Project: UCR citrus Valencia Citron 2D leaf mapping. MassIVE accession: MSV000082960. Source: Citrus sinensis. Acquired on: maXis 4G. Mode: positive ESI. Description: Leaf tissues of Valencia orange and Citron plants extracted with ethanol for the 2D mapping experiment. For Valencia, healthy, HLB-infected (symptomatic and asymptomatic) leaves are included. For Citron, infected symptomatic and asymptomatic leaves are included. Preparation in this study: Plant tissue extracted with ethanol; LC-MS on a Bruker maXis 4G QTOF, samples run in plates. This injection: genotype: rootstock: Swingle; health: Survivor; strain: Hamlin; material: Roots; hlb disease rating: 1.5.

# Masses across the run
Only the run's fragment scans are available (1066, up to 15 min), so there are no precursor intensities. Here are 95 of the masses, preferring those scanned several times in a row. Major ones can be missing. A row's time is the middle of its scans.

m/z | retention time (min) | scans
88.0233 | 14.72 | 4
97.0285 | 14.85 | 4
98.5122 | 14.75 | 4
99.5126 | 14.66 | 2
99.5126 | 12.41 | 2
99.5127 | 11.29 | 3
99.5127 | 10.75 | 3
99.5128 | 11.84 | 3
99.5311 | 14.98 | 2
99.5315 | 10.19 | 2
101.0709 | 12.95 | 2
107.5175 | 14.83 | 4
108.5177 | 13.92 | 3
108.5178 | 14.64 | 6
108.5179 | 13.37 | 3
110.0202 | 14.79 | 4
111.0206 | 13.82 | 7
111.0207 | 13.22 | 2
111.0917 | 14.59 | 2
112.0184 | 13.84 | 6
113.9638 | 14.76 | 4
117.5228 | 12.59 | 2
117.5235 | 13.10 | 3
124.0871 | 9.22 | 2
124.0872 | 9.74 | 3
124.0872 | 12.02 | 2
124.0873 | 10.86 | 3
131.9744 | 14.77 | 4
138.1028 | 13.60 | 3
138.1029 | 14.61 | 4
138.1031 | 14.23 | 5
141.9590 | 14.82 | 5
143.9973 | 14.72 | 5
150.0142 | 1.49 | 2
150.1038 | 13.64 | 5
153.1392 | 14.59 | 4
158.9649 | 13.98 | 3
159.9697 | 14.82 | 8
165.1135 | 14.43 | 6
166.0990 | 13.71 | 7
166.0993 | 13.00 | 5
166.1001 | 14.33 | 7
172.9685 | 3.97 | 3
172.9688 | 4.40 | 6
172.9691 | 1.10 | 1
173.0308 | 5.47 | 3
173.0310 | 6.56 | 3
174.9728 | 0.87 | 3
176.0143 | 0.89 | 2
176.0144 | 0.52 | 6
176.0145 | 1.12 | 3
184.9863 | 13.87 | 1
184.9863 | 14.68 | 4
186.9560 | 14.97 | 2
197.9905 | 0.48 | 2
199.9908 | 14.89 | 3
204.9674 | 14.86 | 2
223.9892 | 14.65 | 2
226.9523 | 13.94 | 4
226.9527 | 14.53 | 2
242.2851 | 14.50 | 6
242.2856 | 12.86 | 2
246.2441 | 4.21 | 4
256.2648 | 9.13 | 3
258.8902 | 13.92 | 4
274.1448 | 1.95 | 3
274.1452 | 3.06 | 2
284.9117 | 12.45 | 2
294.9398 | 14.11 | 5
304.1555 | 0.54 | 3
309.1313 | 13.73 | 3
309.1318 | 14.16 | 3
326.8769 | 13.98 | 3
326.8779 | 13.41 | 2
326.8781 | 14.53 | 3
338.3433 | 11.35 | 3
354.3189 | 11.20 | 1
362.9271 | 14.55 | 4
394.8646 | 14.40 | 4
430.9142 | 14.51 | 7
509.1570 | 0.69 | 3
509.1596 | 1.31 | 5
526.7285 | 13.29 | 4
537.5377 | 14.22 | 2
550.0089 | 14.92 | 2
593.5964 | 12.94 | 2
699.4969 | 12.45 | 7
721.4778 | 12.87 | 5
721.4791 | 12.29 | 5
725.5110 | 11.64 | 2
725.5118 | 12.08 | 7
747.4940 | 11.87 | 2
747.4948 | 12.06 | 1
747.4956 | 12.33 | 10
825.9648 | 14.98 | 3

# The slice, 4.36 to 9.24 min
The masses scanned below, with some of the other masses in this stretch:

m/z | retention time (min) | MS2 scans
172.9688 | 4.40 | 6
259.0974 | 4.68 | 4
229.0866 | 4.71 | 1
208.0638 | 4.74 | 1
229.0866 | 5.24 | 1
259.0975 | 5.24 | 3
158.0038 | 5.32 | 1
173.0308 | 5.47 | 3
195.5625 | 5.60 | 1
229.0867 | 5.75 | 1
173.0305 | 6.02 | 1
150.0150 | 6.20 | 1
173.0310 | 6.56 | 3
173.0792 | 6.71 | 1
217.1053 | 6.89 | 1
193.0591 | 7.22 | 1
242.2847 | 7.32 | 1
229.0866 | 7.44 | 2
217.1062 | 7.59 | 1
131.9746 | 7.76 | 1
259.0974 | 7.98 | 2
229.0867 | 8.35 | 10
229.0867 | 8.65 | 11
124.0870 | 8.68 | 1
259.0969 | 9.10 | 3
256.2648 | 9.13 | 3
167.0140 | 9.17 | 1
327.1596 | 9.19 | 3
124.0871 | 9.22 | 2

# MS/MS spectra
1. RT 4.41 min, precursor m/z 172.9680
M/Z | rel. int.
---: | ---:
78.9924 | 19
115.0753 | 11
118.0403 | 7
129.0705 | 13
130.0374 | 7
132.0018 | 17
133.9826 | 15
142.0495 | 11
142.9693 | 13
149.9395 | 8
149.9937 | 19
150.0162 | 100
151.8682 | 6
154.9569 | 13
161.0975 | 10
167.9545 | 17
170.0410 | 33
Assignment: Losses from the precursor: H2O to 154.9569. Formula: undetermined. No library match.

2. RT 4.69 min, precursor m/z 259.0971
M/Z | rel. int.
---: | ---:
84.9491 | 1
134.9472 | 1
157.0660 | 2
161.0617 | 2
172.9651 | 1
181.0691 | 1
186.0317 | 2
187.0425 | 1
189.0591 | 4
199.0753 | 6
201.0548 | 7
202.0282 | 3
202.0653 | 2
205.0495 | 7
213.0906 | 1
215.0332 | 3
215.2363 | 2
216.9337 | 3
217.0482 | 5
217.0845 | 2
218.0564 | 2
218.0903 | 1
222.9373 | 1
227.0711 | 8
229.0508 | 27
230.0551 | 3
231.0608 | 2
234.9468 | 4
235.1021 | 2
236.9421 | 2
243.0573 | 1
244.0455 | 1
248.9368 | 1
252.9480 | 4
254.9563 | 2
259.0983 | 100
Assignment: Composition C15H15O4+; not identified further. Confidence 1.00. Class: Coumarins and derivatives.
Annotated peaks: 259.0983 C15H15O4+ (precursor); 229.0508 C13H9O4+ loss of C2H6; 227.0711 C14H11O3+ loss of CH4O; 217.0845 C13H13O3+ loss of C2H2O; 217.0482 C12H9O4+ loss of C3H6; 215.0332 C12H7O4+ loss of C3H8; 213.0906 C14H13O2+ loss of CH2O2; 205.0495 C11H9O4+ loss of C4H6; 201.0548 C12H9O3+ loss of C3H6O; 199.0753 C13H11O2+ loss of C2H4O2; 157.0660 C11H9O+ loss of C4H6O3

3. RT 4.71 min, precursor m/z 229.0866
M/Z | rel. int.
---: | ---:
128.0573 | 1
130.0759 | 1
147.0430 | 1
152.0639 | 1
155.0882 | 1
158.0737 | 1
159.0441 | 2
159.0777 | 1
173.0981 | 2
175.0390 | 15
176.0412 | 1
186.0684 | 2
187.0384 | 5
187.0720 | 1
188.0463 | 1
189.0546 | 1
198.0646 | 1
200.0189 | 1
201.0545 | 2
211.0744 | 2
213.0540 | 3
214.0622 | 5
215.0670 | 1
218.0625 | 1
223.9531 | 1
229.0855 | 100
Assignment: Composition C14H13O3+; not identified further. Confidence 1.00.
Annotated peaks: 229.0855 C14H13O3+ (precursor); 213.0540 C13H9O3+ loss of CH4; 211.0744 C14H11O2+ loss of H2O; 201.0545 C12H9O3+ loss of C2H4; 189.0546 C11H9O3+ loss of C3H4; 187.0384 C11H7O3+ loss of C3H6; 175.0390 C10H7O3+ loss of C4H6; 159.0441 C10H7O2+ loss of C4H6O; 147.0430 C9H7O2+ loss of C5H6O

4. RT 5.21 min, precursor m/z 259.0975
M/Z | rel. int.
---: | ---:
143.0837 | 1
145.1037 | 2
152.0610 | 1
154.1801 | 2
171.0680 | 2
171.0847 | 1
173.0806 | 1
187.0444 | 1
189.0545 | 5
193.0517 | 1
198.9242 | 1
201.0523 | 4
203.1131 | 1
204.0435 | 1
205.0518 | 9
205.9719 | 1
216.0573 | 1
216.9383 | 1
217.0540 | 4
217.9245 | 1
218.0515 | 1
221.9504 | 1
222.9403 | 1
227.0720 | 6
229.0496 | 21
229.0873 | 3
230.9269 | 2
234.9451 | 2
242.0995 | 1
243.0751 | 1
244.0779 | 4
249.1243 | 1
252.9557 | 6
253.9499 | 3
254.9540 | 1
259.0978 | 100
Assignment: Composition C15H15O4+; not identified further. Confidence 0.93.
Ranked candidates for C15H14O4 [M+H]+: 5-Methoxyseselin, COc1cc2c(c3oc(=O)ccc13)C=CC(C)(C)O2, p=0.09; Alloxanthoxyletin, COc1cc2oc(=O)ccc2c2c1C=CC(C)(C)O2, p=0.04; none of these, p=0.87
Annotated peaks: 259.0978 C15H15O4+ (precursor); 229.0873 C14H13O3+ loss of CH2O; 229.0496 C13H9O4+ loss of C2H6; 227.0720 C14H11O3+ loss of CH4O; 189.0545 C11H9O3+ loss of C4H6O

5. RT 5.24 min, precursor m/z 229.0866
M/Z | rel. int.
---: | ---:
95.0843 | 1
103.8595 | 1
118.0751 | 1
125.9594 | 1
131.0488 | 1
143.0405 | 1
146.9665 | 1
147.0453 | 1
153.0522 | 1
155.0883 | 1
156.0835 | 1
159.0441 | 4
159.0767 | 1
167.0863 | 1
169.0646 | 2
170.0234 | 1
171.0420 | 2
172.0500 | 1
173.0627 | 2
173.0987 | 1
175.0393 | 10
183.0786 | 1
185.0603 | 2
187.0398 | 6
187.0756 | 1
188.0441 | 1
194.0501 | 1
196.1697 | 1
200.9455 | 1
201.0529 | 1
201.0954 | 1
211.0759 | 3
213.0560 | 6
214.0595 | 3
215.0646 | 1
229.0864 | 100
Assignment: Composition C14H13O3+; not identified further. Confidence 1.00.
Annotated peaks: 229.0864 C14H13O3+ (precursor); 213.0560 C13H9O3+ loss of CH4; 211.0759 C14H11O2+ loss of H2O; 201.0529 C12H9O3+ loss of C2H4; 187.0756 C12H11O2+ loss of C2H2O; 187.0398 C11H7O3+ loss of C3H6; 185.0603 C12H9O2+ loss of C2H4O; 183.0786 C13H11O+ loss of CH2O2; 175.0393 C10H7O3+ loss of C4H6; 169.0646 C12H9O+ loss of C2H4O2; 167.0863 C13H11+ loss of CH2O3; 159.0441 C10H7O2+ loss of C4H6O; 147.0453 C9H7O2+ loss of C5H6O; 131.0488 C9H7O+ loss of C5H6O2

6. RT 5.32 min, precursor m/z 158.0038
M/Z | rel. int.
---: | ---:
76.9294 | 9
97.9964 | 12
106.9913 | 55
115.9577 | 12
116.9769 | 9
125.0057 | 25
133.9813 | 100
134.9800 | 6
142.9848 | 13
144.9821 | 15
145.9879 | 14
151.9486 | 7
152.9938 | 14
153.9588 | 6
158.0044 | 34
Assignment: Likely inorganic or metal-containing ion. This scan alone may not settle the call. Confidence 0.63.

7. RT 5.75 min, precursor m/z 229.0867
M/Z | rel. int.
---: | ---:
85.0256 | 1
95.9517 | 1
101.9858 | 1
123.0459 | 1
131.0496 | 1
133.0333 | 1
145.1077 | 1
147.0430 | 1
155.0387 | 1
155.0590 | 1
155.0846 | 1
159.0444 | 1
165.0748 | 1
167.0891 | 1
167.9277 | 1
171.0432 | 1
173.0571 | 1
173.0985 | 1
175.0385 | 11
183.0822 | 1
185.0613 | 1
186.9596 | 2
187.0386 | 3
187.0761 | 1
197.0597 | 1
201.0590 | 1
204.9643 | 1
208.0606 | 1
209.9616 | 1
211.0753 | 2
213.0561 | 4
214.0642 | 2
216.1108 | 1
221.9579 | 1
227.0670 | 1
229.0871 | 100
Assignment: C14H13O3+; most likely C14H12O3 as [M+H]+. No structure assigned. Confidence 0.93.
Ranked candidates for C14H12O3 [M+H]+: Seselin, CC1(C)C=Cc2c(ccc3ccc(=O)oc23)O1, p=0.19; Xanthyletin, CC1(C)C=Cc2cc3ccc(=O)oc3cc2O1, p=0.11; none of these, p=0.70
Annotated peaks: 229.0871 C14H13O3+ (precursor); 213.0561 C13H9O3+ loss of CH4; 211.0753 C14H11O2+ loss of H2O; 197.0597 C13H9O2+ loss of CH4O; 187.0761 C12H11O2+ loss of C2H2O; 187.0386 C11H7O3+ loss of C3H6; 175.0385 C10H7O3+ loss of C4H6; 171.0432 C11H7O2+ loss of C3H6O; 159.0444 C10H7O2+ loss of C4H6O; 155.0846 C12H11+ loss of C2H2O3; 147.0430 C9H7O2+ loss of C5H6O; 131.0496 C9H7O+ loss of C5H6O2

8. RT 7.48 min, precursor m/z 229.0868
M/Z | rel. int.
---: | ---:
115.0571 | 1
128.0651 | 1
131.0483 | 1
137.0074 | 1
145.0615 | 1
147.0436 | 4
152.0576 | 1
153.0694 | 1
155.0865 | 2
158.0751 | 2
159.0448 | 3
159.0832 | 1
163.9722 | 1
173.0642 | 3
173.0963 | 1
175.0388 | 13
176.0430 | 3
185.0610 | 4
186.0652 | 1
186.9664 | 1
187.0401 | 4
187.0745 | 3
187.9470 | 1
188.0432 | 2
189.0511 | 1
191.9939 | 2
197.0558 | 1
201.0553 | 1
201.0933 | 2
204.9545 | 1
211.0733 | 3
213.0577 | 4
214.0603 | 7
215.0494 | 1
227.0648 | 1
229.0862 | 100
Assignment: C14H13O3+; most likely C14H12O3 as [M+H]+. No structure assigned. Confidence 0.95.
Ranked candidates for C14H12O3 [M+H]+: Seselin, CC1(C)C=Cc2c(ccc3ccc(=O)oc23)O1, p=0.19; Xanthyletin, CC1(C)C=Cc2cc3ccc(=O)oc3cc2O1, p=0.11; none of these, p=0.70
Annotated peaks: 229.0862 C14H13O3+ (precursor); 211.0733 C14H11O2+ loss of H2O; 201.0553 C12H9O3+ loss of C2H4; 187.0745 C12H11O2+ loss of C2H2O; 187.0401 C11H7O3+ loss of C3H6; 185.0610 C12H9O2+ loss of C2H4O; 175.0388 C10H7O3+ loss of C4H6; 173.0963 C12H13O+ loss of C2O2; 159.0448 C10H7O2+ loss of C4H6O; 155.0865 C12H11+ loss of C2H2O3; 153.0694 C12H9+ loss of C2H4O3; 147.0436 C9H7O2+ loss of C5H6O; 131.0483 C9H7O+ loss of C5H6O2

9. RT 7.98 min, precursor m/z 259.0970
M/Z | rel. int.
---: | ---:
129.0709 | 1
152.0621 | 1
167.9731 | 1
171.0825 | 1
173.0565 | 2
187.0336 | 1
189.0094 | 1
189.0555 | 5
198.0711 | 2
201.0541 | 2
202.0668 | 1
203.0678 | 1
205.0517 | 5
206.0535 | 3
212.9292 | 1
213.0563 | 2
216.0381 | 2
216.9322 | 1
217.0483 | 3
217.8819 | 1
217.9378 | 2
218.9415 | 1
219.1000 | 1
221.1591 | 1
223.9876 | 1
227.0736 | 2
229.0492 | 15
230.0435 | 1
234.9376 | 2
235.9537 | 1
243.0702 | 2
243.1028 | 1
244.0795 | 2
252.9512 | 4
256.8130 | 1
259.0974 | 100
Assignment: Composition C15H15O4+; not identified further. Confidence 0.93.
Ranked candidates for C15H14O4 [M+H]+: 5-Methoxyseselin, COc1cc2c(c3oc(=O)ccc13)C=CC(C)(C)O2, p=0.09; Alloxanthoxyletin, COc1cc2oc(=O)ccc2c2c1C=CC(C)(C)O2, p=0.07; 5-methoxy-2,2-dimethylpyrano[3,2-h]chromen-9-one, COc1cc2ccc(=O)oc2c2c1C=CC(C)(C)O2, p=0.05; 3-methoxy-8,8-dimethylpyrano[2,3-f]chromen-2-one, COc1cc2ccc3c(c2oc1=O)C=CC(C)(C)O3, p=0.05; none of these, p=0.74
Annotated peaks: 259.0974 C15H15O4+ (precursor); 229.0492 C13H9O4+ loss of C2H6; 217.0483 C12H9O4+ loss of C3H6; 213.0563 C13H9O3+ loss of C2H6O; 201.0541 C12H9O3+ loss of C3H6O; 189.0555 C11H9O3+ loss of C4H6O; 129.0709 C10H9+ loss of C5H6O4

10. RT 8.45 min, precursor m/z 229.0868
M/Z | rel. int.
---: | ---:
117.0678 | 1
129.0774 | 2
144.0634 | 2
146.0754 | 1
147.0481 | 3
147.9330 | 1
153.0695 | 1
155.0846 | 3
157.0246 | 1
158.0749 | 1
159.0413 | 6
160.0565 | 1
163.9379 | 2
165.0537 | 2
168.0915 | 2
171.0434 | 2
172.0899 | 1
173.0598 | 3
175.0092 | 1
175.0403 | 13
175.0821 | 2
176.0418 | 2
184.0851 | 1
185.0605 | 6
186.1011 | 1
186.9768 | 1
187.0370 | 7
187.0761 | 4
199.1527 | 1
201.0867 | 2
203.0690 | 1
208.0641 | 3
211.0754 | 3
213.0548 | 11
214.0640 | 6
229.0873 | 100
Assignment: Composition C14H13O3+; not identified further. Possibly formed in the source. Confidence 1.00.
Annotated peaks: 229.0873 C14H13O3+ (precursor); 213.0548 C13H9O3+ loss of CH4; 211.0754 C14H11O2+ loss of H2O; 203.0690 C12H11O3+ loss of C2H2; 187.0761 C12H11O2+ loss of C2H2O; 185.0605 C12H9O2+ loss of C2H4O; 175.0403 C10H7O3+ loss of C4H6; 173.0598 C11H9O2+ loss of C3H4O; 171.0434 C11H7O2+ loss of C3H6O; 165.0537 C9H9O3+ loss of C5H4; 155.0846 C12H11+ loss of C2H2O3; 153.0695 C12H9+ loss of C2H4O3

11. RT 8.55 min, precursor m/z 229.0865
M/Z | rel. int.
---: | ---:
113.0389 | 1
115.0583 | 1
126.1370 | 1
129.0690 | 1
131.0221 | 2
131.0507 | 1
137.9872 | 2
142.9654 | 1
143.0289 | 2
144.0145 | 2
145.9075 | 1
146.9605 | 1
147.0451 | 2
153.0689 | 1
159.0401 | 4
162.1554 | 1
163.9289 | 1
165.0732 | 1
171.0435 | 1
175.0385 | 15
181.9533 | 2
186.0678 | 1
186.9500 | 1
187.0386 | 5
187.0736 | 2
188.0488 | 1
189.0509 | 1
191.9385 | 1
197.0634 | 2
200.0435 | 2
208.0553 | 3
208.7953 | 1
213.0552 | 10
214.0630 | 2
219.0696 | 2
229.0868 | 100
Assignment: Composition C14H13O3+; not identified further. Confidence 0.97.
Ranked candidates: angenomalin, C=C(C)C1Cc2c(ccc3ccc(=O)oc23)O1 as [M+H]+, p=0.13; Marmesin, CC(C)(O)C1Cc2cc3ccc(=O)oc3cc2O1 as [M+H-H2O]+, p=0.11; 2-prop-1-en-2-yl-2,3-dihydrofuro[2,3-g]chromen-6-one, C=C(C)C1Cc2cc3oc(=O)ccc3cc2O1 as [M+H]+, p=0.09; none of these, p=0.67
Annotated peaks: 229.0868 C14H13O3+ (precursor); 213.0552 C13H9O3+ loss of CH4; 187.0736 C12H11O2+ loss of C2H2O; 187.0386 C11H7O3+ loss of C3H6; 175.0385 C10H7O3+ loss of C4H6; 171.0435 C11H7O2+ loss of C3H6O; 153.0689 C12H9+ loss of C2H4O3; 147.0451 C9H7O2+ loss of C5H6O; 129.0690 C10H9+ loss of C4H4O3; 113.0389 C9H5+ loss of C5H8O3

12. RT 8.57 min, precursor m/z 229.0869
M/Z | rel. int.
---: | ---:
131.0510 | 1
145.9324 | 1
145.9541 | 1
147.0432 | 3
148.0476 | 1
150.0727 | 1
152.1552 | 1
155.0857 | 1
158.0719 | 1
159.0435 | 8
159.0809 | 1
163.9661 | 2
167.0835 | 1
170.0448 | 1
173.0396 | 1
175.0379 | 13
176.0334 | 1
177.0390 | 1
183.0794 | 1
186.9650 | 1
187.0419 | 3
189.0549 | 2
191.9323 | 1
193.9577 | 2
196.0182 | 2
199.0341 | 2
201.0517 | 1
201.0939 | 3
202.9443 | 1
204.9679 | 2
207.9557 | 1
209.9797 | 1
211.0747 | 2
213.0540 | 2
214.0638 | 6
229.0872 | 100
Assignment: Composition C14H13O3+; not identified further. Confidence 0.96.
Ranked candidates for C14H12O3 [M+H]+: 2-prop-1-en-2-yl-2,3-dihydrofuro[2,3-g]chromen-6-one, C=C(C)C1Cc2cc3oc(=O)ccc3cc2O1, p=0.10; angenomalin, C=C(C)C1Cc2c(ccc3ccc(=O)oc23)O1, p=0.04; Seselin, CC1(C)C=Cc2c(ccc3ccc(=O)oc23)O1, p=0.03; none of these, p=0.83
Annotated peaks: 229.0872 C14H13O3+ (precursor); 213.0540 C13H9O3+ loss of CH4; 211.0747 C14H11O2+ loss of H2O; 189.0549 C11H9O3+ loss of C3H4; 183.0794 C13H11O+ loss of CH2O2; 175.0379 C10H7O3+ loss of C4H6; 159.0809 C11H11O+ loss of C3H2O2; 159.0435 C10H7O2+ loss of C4H6O; 155.0857 C12H11+ loss of C2H2O3; 147.0432 C9H7O2+ loss of C5H6O

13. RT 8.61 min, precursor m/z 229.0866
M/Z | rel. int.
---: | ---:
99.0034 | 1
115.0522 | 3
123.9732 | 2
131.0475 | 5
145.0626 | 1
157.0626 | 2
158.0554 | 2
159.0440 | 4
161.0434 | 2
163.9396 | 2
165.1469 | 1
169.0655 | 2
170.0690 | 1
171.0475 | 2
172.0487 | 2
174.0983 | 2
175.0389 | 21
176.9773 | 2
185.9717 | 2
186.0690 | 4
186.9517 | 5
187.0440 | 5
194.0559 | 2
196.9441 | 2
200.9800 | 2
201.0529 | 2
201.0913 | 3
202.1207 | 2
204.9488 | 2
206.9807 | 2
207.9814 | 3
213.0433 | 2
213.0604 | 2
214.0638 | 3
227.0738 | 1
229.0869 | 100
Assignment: Composition C14H13O3+; not identified further. Confidence 0.95.
Ranked candidates for C14H12O3 [M+H]+: angenomalin, C=C(C)C1Cc2c(ccc3ccc(=O)oc23)O1, p=0.13; 2-prop-1-en-2-yl-2,3-dihydrofuro[2,3-g]chromen-6-one, C=C(C)C1Cc2cc3oc(=O)ccc3cc2O1, p=0.06; none of these, p=0.81
Annotated peaks: 229.0869 C14H13O3+ (precursor); 201.0913 C13H13O2+ loss of CO; 201.0529 C12H9O3+ loss of C2H4; 175.0389 C10H7O3+ loss of C4H6; 169.0655 C12H9O+ loss of C2H4O2; 159.0440 C10H7O2+ loss of C4H6O

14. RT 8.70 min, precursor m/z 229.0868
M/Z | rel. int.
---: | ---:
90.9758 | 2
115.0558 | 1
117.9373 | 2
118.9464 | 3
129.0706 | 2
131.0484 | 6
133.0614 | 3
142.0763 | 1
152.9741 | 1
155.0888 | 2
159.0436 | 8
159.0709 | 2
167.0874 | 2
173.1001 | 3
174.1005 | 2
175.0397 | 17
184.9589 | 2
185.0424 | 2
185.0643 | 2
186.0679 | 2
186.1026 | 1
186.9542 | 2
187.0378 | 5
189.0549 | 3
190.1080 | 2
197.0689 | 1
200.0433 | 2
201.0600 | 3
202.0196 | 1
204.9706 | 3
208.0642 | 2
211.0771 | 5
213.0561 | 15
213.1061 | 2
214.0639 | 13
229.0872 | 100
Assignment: Composition C14H13O3+; not identified further. Confidence 0.99.
Ranked candidates for C14H12O3 [M+H]+: Seselin, CC1(C)C=Cc2c(ccc3ccc(=O)oc23)O1, p=0.18; 2-prop-1-en-2-yl-2,3-dihydrofuro[2,3-g]chromen-6-one, C=C(C)C1Cc2cc3oc(=O)ccc3cc2O1, p=0.12; angenomalin, C=C(C)C1Cc2c(ccc3ccc(=O)oc23)O1, p=0.12; none of these, p=0.58
Annotated peaks: 229.0872 C14H13O3+ (precursor); 213.0561 C13H9O3+ loss of CH4; 211.0771 C14H11O2+ loss of H2O; 189.0549 C11H9O3+ loss of C3H4; 187.0378 C11H7O3+ loss of C3H6; 175.0397 C10H7O3+ loss of C4H6; 159.0436 C10H7O2+ loss of C4H6O; 131.0484 C9H7O+ loss of C5H6O2; 129.0706 C10H9+ loss of C4H4O3

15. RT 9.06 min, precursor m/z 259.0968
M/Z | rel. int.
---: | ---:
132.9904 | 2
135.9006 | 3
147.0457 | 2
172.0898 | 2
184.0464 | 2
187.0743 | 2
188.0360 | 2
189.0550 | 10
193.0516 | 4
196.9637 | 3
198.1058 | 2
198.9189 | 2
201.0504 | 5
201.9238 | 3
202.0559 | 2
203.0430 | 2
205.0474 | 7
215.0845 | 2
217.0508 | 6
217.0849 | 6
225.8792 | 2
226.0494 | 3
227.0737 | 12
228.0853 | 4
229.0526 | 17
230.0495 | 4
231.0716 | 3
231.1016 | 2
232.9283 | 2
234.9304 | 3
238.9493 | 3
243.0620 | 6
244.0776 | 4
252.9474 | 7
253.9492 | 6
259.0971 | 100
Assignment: Composition C15H15O4+; not identified further.

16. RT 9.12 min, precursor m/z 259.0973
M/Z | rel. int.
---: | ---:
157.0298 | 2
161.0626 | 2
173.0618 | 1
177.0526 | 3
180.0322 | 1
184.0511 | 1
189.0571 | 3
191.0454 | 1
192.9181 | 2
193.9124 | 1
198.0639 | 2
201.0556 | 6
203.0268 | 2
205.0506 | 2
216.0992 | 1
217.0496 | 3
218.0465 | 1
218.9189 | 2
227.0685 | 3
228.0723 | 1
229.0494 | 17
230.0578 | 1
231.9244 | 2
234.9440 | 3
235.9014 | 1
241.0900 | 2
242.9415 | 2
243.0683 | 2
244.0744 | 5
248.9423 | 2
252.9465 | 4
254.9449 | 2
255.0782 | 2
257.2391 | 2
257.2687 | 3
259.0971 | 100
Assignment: Composition C15H15O4+; not identified further. Confidence 0.97.
Ranked candidates for C15H14O4 [M+H]+: 5-Methoxyseselin, COc1cc2c(c3oc(=O)ccc13)C=CC(C)(C)O2, p=0.09; Alloxanthoxyletin, COc1cc2oc(=O)ccc2c2c1C=CC(C)(C)O2, p=0.08; 3-methoxy-8,8-dimethylpyrano[2,3-f]chromen-2-one, COc1cc2ccc3c(c2oc1=O)C=CC(C)(C)O3, p=0.05; 5-methoxy-2,2-dimethylpyrano[3,2-h]chromen-9-one, COc1cc2ccc(=O)oc2c2c1C=CC(C)(C)O2, p=0.04; 4-methoxy-8,8-dimethylpyrano[2,3-f]chromen-2-one, COc1cc(=O)oc2c3c(ccc12)OC(C)(C)C=C3, p=0.03; none of these, p=0.71
Annotated peaks: 259.0971 C15H15O4+ (precursor); 229.0494 C13H9O4+ loss of C2H6; 227.0685 C14H11O3+ loss of CH4O; 217.0496 C12H9O4+ loss of C3H6; 205.0506 C11H9O4+ loss of C4H6; 201.0556 C12H9O3+ loss of C3H6O

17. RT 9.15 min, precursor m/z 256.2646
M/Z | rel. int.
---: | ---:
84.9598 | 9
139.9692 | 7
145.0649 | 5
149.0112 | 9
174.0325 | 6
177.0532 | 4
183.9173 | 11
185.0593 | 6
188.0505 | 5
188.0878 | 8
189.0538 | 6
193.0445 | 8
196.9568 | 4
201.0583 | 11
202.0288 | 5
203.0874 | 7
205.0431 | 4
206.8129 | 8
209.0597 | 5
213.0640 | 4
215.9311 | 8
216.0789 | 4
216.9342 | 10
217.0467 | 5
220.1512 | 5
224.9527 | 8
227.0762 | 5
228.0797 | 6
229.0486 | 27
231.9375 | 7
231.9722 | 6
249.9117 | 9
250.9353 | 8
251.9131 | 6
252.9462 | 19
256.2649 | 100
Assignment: Tentative composition C16H34NO+. This scan alone may not settle the call.

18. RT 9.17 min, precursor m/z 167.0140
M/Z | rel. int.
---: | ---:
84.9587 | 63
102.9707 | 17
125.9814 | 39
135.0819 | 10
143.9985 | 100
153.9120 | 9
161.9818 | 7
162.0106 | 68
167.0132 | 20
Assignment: Reads as manganese adduct ion (MnC6H10NO+). Confidence 0.63.

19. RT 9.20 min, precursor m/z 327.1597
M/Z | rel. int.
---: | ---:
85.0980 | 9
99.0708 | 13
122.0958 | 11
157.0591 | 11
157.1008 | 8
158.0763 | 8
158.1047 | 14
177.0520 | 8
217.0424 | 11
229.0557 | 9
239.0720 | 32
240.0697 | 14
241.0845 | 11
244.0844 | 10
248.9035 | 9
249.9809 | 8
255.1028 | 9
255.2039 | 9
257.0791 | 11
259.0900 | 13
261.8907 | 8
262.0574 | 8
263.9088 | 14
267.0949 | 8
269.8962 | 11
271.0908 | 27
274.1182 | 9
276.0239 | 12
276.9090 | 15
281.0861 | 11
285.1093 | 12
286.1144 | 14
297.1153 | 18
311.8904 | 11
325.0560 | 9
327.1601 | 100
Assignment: Tentative composition C20H23O4+. Much of the strong signal is not assigned to this ion.

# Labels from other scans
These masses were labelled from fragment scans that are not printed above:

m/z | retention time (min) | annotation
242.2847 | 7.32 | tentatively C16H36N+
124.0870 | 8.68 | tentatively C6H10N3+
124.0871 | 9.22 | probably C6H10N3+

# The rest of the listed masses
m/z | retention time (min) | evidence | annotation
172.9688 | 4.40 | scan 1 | unassigned
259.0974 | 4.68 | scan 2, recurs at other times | C15H15O4+ (perhaps background, or a peak's tail)
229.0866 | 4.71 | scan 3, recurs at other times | C14H13O3+ (perhaps background, or a peak's tail)
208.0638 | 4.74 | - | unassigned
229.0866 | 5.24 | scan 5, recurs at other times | C14H13O3+ (perhaps background, or a peak's tail)
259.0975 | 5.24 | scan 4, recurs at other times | C15H15O4+ (perhaps background, or a peak's tail)
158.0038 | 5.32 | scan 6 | probably an inorganic or metal-containing ion
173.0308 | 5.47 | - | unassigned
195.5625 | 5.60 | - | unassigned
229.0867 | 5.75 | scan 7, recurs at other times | probably C14H12O3 [M+H]+ (perhaps background, or a peak's tail)
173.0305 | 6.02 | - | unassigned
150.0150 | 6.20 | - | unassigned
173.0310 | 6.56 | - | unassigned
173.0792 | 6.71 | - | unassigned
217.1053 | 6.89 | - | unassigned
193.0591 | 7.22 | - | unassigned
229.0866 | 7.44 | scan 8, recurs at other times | probably C14H12O3 [M+H]+ (perhaps background, or a peak's tail)
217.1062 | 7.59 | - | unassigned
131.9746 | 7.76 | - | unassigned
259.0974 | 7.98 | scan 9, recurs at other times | C15H15O4+ (perhaps background, or a peak's tail)
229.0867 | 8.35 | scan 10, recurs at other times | C14H13O3+ (perhaps background, or a peak's tail)
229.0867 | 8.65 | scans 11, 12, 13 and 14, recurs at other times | C14H13O3+ (perhaps background, or a peak's tail)
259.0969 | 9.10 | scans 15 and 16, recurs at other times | probably C15H15O4+ (perhaps background, or a peak's tail)
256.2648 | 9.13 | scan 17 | tentatively C16H34NO+
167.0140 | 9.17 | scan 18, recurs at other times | probably a manganese adduct ion (perhaps background, or a peak's tail)
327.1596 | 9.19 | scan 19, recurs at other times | tentatively C20H23O4+ (the spectrum may be mixed) (perhaps background, or a peak's tail)